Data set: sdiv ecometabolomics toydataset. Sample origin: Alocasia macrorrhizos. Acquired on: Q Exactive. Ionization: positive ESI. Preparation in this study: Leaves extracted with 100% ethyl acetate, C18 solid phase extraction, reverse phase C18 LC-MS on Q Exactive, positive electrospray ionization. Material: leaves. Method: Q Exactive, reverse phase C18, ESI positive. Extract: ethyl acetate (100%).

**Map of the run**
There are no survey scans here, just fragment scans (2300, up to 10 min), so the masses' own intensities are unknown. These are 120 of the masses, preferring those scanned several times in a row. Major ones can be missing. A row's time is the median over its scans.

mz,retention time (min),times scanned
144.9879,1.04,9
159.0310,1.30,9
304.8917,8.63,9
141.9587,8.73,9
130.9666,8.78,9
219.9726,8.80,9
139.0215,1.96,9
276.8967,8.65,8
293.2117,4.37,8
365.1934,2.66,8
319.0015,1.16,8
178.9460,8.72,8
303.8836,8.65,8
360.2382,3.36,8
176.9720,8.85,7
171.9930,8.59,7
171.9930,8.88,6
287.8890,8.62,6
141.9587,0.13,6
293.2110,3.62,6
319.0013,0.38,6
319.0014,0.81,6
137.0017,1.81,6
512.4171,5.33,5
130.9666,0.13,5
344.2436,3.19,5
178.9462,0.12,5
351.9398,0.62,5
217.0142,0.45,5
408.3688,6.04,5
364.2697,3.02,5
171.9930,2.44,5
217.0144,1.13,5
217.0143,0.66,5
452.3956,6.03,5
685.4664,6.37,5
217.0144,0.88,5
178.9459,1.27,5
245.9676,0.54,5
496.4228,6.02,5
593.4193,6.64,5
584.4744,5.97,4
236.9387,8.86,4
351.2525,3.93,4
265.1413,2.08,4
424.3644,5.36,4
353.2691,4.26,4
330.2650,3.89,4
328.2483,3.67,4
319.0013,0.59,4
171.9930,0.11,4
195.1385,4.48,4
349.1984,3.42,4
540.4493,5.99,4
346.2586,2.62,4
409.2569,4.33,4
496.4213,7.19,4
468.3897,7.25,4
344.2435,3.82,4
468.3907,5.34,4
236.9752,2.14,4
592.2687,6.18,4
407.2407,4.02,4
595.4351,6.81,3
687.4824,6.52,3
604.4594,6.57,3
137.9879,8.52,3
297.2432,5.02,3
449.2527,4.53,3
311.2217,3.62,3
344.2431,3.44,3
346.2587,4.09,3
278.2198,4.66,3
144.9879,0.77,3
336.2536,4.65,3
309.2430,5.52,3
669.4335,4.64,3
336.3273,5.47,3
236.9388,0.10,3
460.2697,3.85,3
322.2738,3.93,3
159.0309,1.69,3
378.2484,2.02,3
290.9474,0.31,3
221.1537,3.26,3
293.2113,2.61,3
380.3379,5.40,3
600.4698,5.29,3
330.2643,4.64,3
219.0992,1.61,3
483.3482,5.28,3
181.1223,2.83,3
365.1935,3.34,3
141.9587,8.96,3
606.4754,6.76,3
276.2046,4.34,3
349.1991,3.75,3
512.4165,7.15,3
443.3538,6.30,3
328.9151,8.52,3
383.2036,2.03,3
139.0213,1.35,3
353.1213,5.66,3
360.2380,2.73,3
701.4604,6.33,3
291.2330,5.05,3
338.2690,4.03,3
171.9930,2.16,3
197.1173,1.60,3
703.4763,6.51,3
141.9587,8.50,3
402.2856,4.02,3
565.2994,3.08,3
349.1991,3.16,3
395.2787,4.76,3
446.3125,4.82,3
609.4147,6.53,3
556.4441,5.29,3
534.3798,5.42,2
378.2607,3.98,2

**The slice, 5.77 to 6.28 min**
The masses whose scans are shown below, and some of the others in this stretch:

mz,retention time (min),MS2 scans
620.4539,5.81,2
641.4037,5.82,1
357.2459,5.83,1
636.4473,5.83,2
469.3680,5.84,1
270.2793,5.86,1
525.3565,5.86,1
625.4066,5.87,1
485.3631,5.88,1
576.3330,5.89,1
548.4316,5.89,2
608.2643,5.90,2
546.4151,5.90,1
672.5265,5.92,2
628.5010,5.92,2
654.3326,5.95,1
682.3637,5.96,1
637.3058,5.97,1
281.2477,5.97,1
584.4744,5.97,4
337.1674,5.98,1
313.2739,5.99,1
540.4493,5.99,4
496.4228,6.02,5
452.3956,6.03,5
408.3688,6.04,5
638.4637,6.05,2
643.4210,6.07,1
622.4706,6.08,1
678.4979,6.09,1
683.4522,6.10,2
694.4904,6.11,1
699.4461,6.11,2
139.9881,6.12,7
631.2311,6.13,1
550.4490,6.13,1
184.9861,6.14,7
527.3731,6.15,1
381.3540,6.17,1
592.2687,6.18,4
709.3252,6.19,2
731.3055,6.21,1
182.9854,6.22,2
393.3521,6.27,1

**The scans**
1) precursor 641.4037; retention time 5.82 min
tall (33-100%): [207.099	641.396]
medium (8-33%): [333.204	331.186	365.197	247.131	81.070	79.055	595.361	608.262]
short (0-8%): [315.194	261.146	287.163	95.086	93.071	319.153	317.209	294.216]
Mass differences fit C2H6O to 595.361. Small ions: 95.086 C7H11+, 93.071 C7H9+, 81.070 C6H9+, 79.055 C6H7+. Candidate ion formulas, none certain: C33H57N2O10+, score 0.09.

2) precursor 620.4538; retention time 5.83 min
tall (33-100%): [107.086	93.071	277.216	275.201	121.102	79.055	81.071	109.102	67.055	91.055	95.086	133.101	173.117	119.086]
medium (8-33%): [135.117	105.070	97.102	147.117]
Small ions: 135.117 C10H15+, 121.102 C9H13+, 119.086 C9H11+, 109.102 C8H13+, 107.086 C8H11+, 105.070 C8H9+, 97.102 C7H13+, 95.086 C7H11+, 93.071 C7H9+, 91.055 C7H7+, 81.071 C6H9+, 79.055 C6H7+, 67.055 C5H7+. Often a marker: 91.055 (benzyl or tropylium); isomers are possible. Candidate ion formulas, none certain: C36H62NO7+, score 0.48.

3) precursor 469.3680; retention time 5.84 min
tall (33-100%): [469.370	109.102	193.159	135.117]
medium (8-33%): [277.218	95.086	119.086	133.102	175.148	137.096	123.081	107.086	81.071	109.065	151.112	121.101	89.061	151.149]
Ion formula probably C31H49O3+. (p = 0.77).
Peak formulas, by exact mass:
- 81.071 C6H9+
- 95.086 C7H11+
- 107.086 C8H11+
- 109.065 C7H9O+
- 109.102 C8H13+
- 119.086 C9H11+
- 121.101 C9H13+
- 123.081 C8H11O+
- 133.102 C10H13+
- 135.117 C10H15+
- 137.096 C9H13O+
- 151.112 C10H15O+
- 151.149 C11H19+
- 175.148 C13H19+
- 193.159 C13H21O+
- 277.218 C18H29O2+ loss of C13H20O
- 469.370 C31H49O3+ (precursor)

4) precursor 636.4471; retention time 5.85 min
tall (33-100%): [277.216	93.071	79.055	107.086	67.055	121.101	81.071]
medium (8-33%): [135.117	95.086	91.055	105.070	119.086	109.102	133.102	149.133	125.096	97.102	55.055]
Ion formula probably C36H62NO8+. (p = 0.69).
Peak formulas, by exact mass:
- 55.055 C4H7+
- 67.055 C5H7+
- 79.055 C6H7+
- 81.071 C6H9+
- 91.055 C7H7+
- 93.071 C7H9+
- 95.086 C7H11+
- 97.102 C7H13+
- 105.070 C8H9+
- 107.086 C8H11+
- 109.102 C8H13+
- 119.086 C9H11+
- 121.101 C9H13+
- 125.096 C8H13O+
- 133.102 C10H13+
- 135.117 C10H15+
- 149.133 C11H17+
- 277.216 C18H29O2+

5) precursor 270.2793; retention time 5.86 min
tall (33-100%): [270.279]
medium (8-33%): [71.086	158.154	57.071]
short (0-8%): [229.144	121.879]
C17H36NO+; most likely C17H35NO as [M+H]+. No structure assigned. (p = 0.97).
Chance of each structure for C17H35NO [M+H]+:
- N,N-bis(2-ethylhexyl)formamide, CCCCC(CC)CN(C=O)CC(CC)CCCC: 28%
- N,N-dioctylformamide, CCCCCCCCN(C=O)CCCCCCCC: 6%
- N-octylnonanamide, CCCCCCCCNC(=O)CCCCCCCC: 4%
- not listed: 62%
Peak formulas, by exact mass:
- 57.071 C4H9+
- 71.086 C5H11+ loss of C12H25NO
- 158.154 C9H20NO+ loss of C8H16
- 270.279 C17H36NO+ (precursor)

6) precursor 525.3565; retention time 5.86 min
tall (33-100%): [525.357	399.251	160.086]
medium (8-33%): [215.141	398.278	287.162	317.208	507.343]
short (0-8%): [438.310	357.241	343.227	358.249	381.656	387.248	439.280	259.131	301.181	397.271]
Candidate ion formulas, none certain: C28H49N2O7+, score 0.21.

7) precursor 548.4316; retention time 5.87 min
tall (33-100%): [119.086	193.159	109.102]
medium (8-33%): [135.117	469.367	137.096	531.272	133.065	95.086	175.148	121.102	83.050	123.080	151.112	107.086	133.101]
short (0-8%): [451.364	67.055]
Ion formula probably C33H58NO5+. (p = 0.53).
Peak formulas, by exact mass:
- 67.055 C5H7+
- 83.050 C5H7O+
- 95.086 C7H11+
- 107.086 C8H11+
- 109.102 C8H13+
- 119.086 C9H11+
- 121.102 C9H13+
- 123.080 C8H11O+
- 133.065 C9H9O+
- 133.101 C10H13+
- 135.117 C10H15+
- 137.096 C9H13O+
- 151.112 C10H15O+
- 175.148 C13H19+
- 193.159 C13H21O+
- 469.367 C31H49O3+

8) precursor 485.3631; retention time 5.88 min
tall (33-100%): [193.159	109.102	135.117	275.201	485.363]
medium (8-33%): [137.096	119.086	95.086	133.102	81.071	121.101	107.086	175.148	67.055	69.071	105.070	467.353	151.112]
Ion formula C31H49O4+; adduct and structure open. (p = 0.97).
Peak formulas, by exact mass:
- 67.055 C5H7+
- 69.071 C5H9+
- 81.071 C6H9+
- 95.086 C7H11+
- 105.070 C8H9+
- 107.086 C8H11+
- 109.102 C8H13+
- 119.086 C9H11+
- 121.101 C9H13+
- 133.102 C10H13+
- 135.117 C10H15+
- 137.096 C9H13O+
- 151.112 C10H15O+
- 175.148 C13H19+
- 193.159 C13H21O+
- 275.201 C18H27O2+
- 467.353 C31H47O3+ loss of H2O
- 485.363 C31H49O4+ (precursor)

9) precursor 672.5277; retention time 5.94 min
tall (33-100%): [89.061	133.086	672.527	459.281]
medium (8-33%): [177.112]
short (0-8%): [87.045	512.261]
C34H74NO11+; most likely C34H70O11 as [M+NH4]+. No structure assigned. (p = 0.92).
Chance of each structure for C34H70O11 [M+NH4]+:
- CCCCCCCCCCCCCCOCCOCCOCCOCCOCCOCCOCCOCCOCCOCCO: 28%
- CCCCCCCCCCCCC(C)OCCOCCOCCOCCOCCOCCOCCOCCOCCOCCO (in silico): 5%
- not listed: 67%
Peak formulas, by exact mass:
- 87.045 C4H7O2+
- 89.061 C4H9O2+
- 133.086 C6H13O3+
- 177.112 C8H17O4+
- 459.281 C20H43O11+
- 672.527 C34H74NO11+ (precursor)

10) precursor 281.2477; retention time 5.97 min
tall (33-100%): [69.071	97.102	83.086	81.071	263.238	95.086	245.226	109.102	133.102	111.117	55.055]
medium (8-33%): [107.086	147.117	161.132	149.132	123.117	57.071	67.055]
Ion formula C18H33O2+; adduct and structure open. (p = 1.00).
Peak formulas, by exact mass:
- 55.055 C4H7+
- 57.071 C4H9+
- 67.055 C5H7+
- 69.071 C5H9+
- 81.071 C6H9+
- 83.086 C6H11+ loss of C12H22O2
- 95.086 C7H11+ loss of C11H22O2
- 97.102 C7H13+ loss of C11H20O2
- 107.086 C8H11+ loss of C10H22O2
- 109.102 C8H13+ loss of C10H20O2
- 111.117 C8H15+ loss of C10H18O2
- 123.117 C9H15+ loss of C9H18O2
- 133.102 C10H13+
- 147.117 C11H15+
- 149.132 C11H17+ loss of C7H16O2
- 245.226 C18H29+ loss of 2 H2O
- 263.238 C18H31O+ loss of H2O

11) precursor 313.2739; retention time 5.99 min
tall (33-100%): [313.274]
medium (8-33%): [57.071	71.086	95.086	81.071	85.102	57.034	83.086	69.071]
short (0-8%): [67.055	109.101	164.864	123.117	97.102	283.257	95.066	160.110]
Ion formula C19H37O3+; adduct and structure open. (p = 1.00).
Peak formulas, by exact mass:
- 57.034 C3H5O+
- 57.071 C4H9+
- 67.055 C5H7+
- 69.071 C5H9+
- 71.086 C5H11+
- 81.071 C6H9+
- 83.086 C6H11+
- 85.102 C6H13+
- 95.086 C7H11+
- 97.102 C7H13+
- 109.101 C8H13+
- 123.117 C9H15+ loss of C10H22O3
- 313.274 C19H37O3+ (precursor)

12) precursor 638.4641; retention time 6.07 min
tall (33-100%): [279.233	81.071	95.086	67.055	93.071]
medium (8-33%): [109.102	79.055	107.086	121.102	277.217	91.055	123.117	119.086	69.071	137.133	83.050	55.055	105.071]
C36H64NO8+; most likely C36H60O8 as [M+NH4]+. No structure assigned. (p = 0.71).
Peak formulas, by exact mass:
- 55.055 C4H7+
- 67.055 C5H7+
- 69.071 C5H9+
- 79.055 C6H7+
- 81.071 C6H9+
- 83.050 C5H7O+
- 91.055 C7H7+
- 93.071 C7H9+
- 95.086 C7H11+
- 105.071 C8H9+
- 107.086 C8H11+
- 109.102 C8H13+
- 119.086 C9H11+
- 121.102 C9H13+
- 123.117 C9H15+
- 137.133 C10H17+
- 277.217 C18H29O2+
- 279.233 C18H31O2+

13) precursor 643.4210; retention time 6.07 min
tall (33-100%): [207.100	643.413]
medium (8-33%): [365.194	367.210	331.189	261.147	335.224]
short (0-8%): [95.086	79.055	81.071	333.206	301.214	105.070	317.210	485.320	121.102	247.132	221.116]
Comes out with scan 12, and together they fit one molecule, C36H60O8, as [M+NH4]+ there and [M+Na]+ here. That would make the ion C36H60NaO8+.
Peak formulas, by exact mass:
- 79.055 C6H7+
- 81.071 C6H9+
- 95.086 C7H11+
- 207.100 C10H16NaO3+
- 261.147 C14H22NaO3+
- 331.189 C18H28NaO4+
- 335.224 C20H31O4+
- 365.194 C18H30NaO6+
- 367.210 C18H32NaO6+
- 643.413 C36H60NaO8+ (precursor)

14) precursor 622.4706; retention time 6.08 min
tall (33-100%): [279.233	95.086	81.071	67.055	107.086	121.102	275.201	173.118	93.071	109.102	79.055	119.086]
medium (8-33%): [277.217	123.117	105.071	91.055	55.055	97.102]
Small ions: 123.117 C9H15+, 121.102 C9H13+, 119.086 C9H11+, 109.102 C8H13+, 107.086 C8H11+, 105.071 C8H9+, 97.102 C7H13+, 95.086 C7H11+, 93.071 C7H9+, 91.055 C7H7+, 81.071 C6H9+, 79.055 C6H7+, 67.055 C5H7+, 55.055 C4H7+. Often a marker: 91.055 (benzyl or tropylium); isomers are possible. Candidate ion formulas, none certain: C36H64NO7+, score 0.38.

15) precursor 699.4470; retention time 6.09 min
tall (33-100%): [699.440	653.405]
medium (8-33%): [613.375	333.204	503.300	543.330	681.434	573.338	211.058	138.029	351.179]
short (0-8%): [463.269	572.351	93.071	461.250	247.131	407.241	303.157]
Mass differences fit H2O to 681.434, C2H6O to 653.405. Small ions: 93.071 C7H9+. Candidate ion formulas, none certain: C39H64NaO9+, score 0.22; C36H63N2O11+, score 0.08.

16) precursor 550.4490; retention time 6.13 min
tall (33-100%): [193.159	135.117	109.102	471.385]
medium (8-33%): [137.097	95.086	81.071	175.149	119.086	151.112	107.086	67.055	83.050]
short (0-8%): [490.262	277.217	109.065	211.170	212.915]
Candidate ion formulas, none certain: C33H60NO5+, score 0.59. Assuming C33H60NO5+: assigned product ions: 471.385 C31H51O3+, 277.217 C18H29O2+, 211.170 C13H23O2+, 193.159 C13H21O+, 175.149 C13H19+, 151.112 C10H15O+, 137.097 C9H13O+, 135.117 C10H15+, 119.086 C9H11+, 109.102 C8H13+, 109.065 C7H9O+, 107.086 C8H11+, 95.086 C7H11+, 83.050 C5H7O+, 81.071 C6H9+, 67.055 C5H7+.

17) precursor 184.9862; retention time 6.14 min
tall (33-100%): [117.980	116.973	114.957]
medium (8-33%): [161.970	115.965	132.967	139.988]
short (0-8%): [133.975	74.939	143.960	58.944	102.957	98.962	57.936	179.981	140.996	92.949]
Likely inorganic or metal-containing ion. (p = 0.80)

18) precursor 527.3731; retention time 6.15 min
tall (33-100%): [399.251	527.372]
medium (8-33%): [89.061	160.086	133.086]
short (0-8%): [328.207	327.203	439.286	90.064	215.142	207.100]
Ion formula probably C33H51O5+. This spectrum alone may not be enough to confirm it.

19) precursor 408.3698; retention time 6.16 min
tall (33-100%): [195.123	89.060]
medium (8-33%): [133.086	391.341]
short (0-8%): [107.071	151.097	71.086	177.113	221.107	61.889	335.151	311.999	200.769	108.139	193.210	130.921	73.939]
C22H50NO5+; most likely C22H46O5 as [M+NH4]+. No structure assigned. (p = 0.82). Likely class: Organooxygen compounds.
Chance of each structure for C22H46O5 [M+NH4]+:
- 2-[2-[2-(2-tetradecoxyethoxy)ethoxy]ethoxy]ethanol, CCCCCCCCCCCCCCOCCOCCOCCOCCO: 26%
- CCCCCCCCCCCCC(C)OCCOCCOCCOCCO (in silico): 3%
- not listed: 71%
Peak formulas, by exact mass:
- 71.086 C5H11+
- 107.071 C4H11O3+
- 151.097 C6H15O4+
- 195.123 C8H19O5+
- 391.341 C22H47O5+ loss of NH3

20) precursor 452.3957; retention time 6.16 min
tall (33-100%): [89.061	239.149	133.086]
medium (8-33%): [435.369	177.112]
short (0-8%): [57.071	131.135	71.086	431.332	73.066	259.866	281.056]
Likely CCCCCCCCCCCCCCOCCOCCOCCOCCOCCO or a close isomer (C24H50O6, [M+NH4]+). (p = 0.74).
Peak formulas, by exact mass:
- 57.071 C4H9+
- 239.149 C10H23O6+
- 435.369 C24H51O6+ loss of NH3

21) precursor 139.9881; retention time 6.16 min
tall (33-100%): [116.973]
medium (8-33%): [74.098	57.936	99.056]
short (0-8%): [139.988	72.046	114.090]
Likely inorganic or metal-containing ion. A better scan would help confirm this. (p = 0.75)

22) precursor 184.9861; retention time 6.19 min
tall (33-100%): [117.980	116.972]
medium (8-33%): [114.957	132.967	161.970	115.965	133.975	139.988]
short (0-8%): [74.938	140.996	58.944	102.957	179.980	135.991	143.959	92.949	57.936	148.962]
Likely inorganic or metal-containing ion. (p = 0.80)

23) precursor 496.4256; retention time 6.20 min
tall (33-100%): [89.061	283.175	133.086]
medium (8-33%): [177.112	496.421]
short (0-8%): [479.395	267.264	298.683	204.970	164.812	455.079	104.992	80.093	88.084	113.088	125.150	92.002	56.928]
C26H58NO7+; most likely C26H54O7 as [M+NH4]+. No structure assigned. (p = 0.90).
Peak formulas, by exact mass:
- 283.175 C12H27O7+
- 479.395 C26H55O7+ loss of NH3
- 496.421 C26H58NO7+ (precursor)

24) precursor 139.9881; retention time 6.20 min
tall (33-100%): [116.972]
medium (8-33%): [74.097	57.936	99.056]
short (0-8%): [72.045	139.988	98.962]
Likely inorganic or metal-containing ion. A better scan would help confirm this. (p = 0.76)

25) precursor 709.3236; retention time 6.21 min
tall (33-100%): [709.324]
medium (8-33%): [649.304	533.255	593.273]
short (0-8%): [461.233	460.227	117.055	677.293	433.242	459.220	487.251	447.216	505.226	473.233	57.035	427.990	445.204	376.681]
Mass differences fit C2H4O2 to 649.304. Small ions: 117.055 C5H9O3+, 57.035 C3H5O+. Candidate ion formulas, none certain: C39H49O12+, score 0.16.

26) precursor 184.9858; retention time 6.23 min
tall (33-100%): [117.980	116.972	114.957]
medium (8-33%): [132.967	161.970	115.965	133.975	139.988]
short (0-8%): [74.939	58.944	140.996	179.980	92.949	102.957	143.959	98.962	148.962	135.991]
Likely inorganic or metal-containing ion. (p = 0.80)

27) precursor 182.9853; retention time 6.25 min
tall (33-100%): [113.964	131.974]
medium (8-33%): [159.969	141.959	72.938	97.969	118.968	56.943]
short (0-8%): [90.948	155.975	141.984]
Likely inorganic or metal-containing ion. (p = 0.80)

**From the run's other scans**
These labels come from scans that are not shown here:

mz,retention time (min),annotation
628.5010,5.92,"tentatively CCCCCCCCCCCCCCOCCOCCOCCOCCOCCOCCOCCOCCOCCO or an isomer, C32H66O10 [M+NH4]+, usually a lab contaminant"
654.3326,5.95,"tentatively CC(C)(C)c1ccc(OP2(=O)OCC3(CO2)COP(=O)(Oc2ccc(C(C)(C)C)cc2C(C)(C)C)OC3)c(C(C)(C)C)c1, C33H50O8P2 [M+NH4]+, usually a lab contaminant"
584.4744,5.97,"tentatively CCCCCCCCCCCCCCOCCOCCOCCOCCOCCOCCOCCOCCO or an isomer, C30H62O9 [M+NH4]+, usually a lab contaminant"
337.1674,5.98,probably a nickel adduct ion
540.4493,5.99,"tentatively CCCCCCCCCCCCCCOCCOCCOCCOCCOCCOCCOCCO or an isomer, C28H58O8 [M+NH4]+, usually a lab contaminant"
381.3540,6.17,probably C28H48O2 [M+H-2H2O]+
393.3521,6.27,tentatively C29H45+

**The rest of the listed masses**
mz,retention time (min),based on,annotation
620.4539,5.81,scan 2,unknown
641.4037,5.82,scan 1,unknown
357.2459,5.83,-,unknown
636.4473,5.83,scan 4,tentatively C36H62NO8+
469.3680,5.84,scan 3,tentatively C31H49O3+
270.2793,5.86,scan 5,probably C17H35NO [M+H]+
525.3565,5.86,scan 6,unknown
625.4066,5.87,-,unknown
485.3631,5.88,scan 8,C31H49O4+
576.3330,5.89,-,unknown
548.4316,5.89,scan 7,tentatively C33H58NO5+
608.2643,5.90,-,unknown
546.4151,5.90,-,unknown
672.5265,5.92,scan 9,"probably C34H70O11 [M+NH4]+, in a PEG-type series, so probably a contaminant"
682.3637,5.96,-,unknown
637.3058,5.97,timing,"probably [M+H]+ of the molecule that gives 654.3326 (C33H50O8P2), usually a lab contaminant"
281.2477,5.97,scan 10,C18H33O2+
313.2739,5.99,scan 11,C19H37O3+
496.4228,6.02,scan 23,"probably C26H54O7 [M+NH4]+, in a PEG-type series, so probably a contaminant"
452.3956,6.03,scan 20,"likely CCCCCCCCCCCCCCOCCOCCOCCOCCOCCO or an isomer, C24H50O6 [M+NH4]+, usually a lab contaminant"
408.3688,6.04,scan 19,"probably C22H46O5 [M+NH4]+, in a PEG-type series, so probably a contaminant"
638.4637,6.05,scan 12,probably C36H60O8 [M+NH4]+
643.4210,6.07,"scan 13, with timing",probably [M+Na]+ of the molecule that gives 638.4637 (C36H60O8)
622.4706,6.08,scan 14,unknown
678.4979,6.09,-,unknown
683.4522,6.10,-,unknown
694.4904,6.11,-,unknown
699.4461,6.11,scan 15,unknown
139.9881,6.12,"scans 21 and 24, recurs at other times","probably an inorganic or metal-containing ion (perhaps background, or a peak's tail)"
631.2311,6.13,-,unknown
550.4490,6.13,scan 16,unknown
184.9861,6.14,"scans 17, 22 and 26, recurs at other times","probably an inorganic or metal-containing ion (perhaps background, or a peak's tail)"
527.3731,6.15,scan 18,tentatively C33H51O5+
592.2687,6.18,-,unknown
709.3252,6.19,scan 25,unknown
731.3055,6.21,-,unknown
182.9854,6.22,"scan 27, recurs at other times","probably an inorganic or metal-containing ion (perhaps background, or a peak's tail)"

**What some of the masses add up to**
- At 5.95 min, 2 masses probably come from one molecule, tentatively CC(C)(C)c1ccc(OP2(=O)OCC3(CO2)COP(=O)(Oc2ccc(C(C)(C)C)cc2C(C)(C)C)OC3)c(C(C)(C)C)c1 (C33H50O8P2), usually a lab contaminant: 654.3326 [M+NH4]+ and 637.3058 [M+H]+.
- At 6.05 min, 2 masses probably come from one molecule, C36H60O8: 638.4637 [M+NH4]+ and 643.4210 [M+Na]+.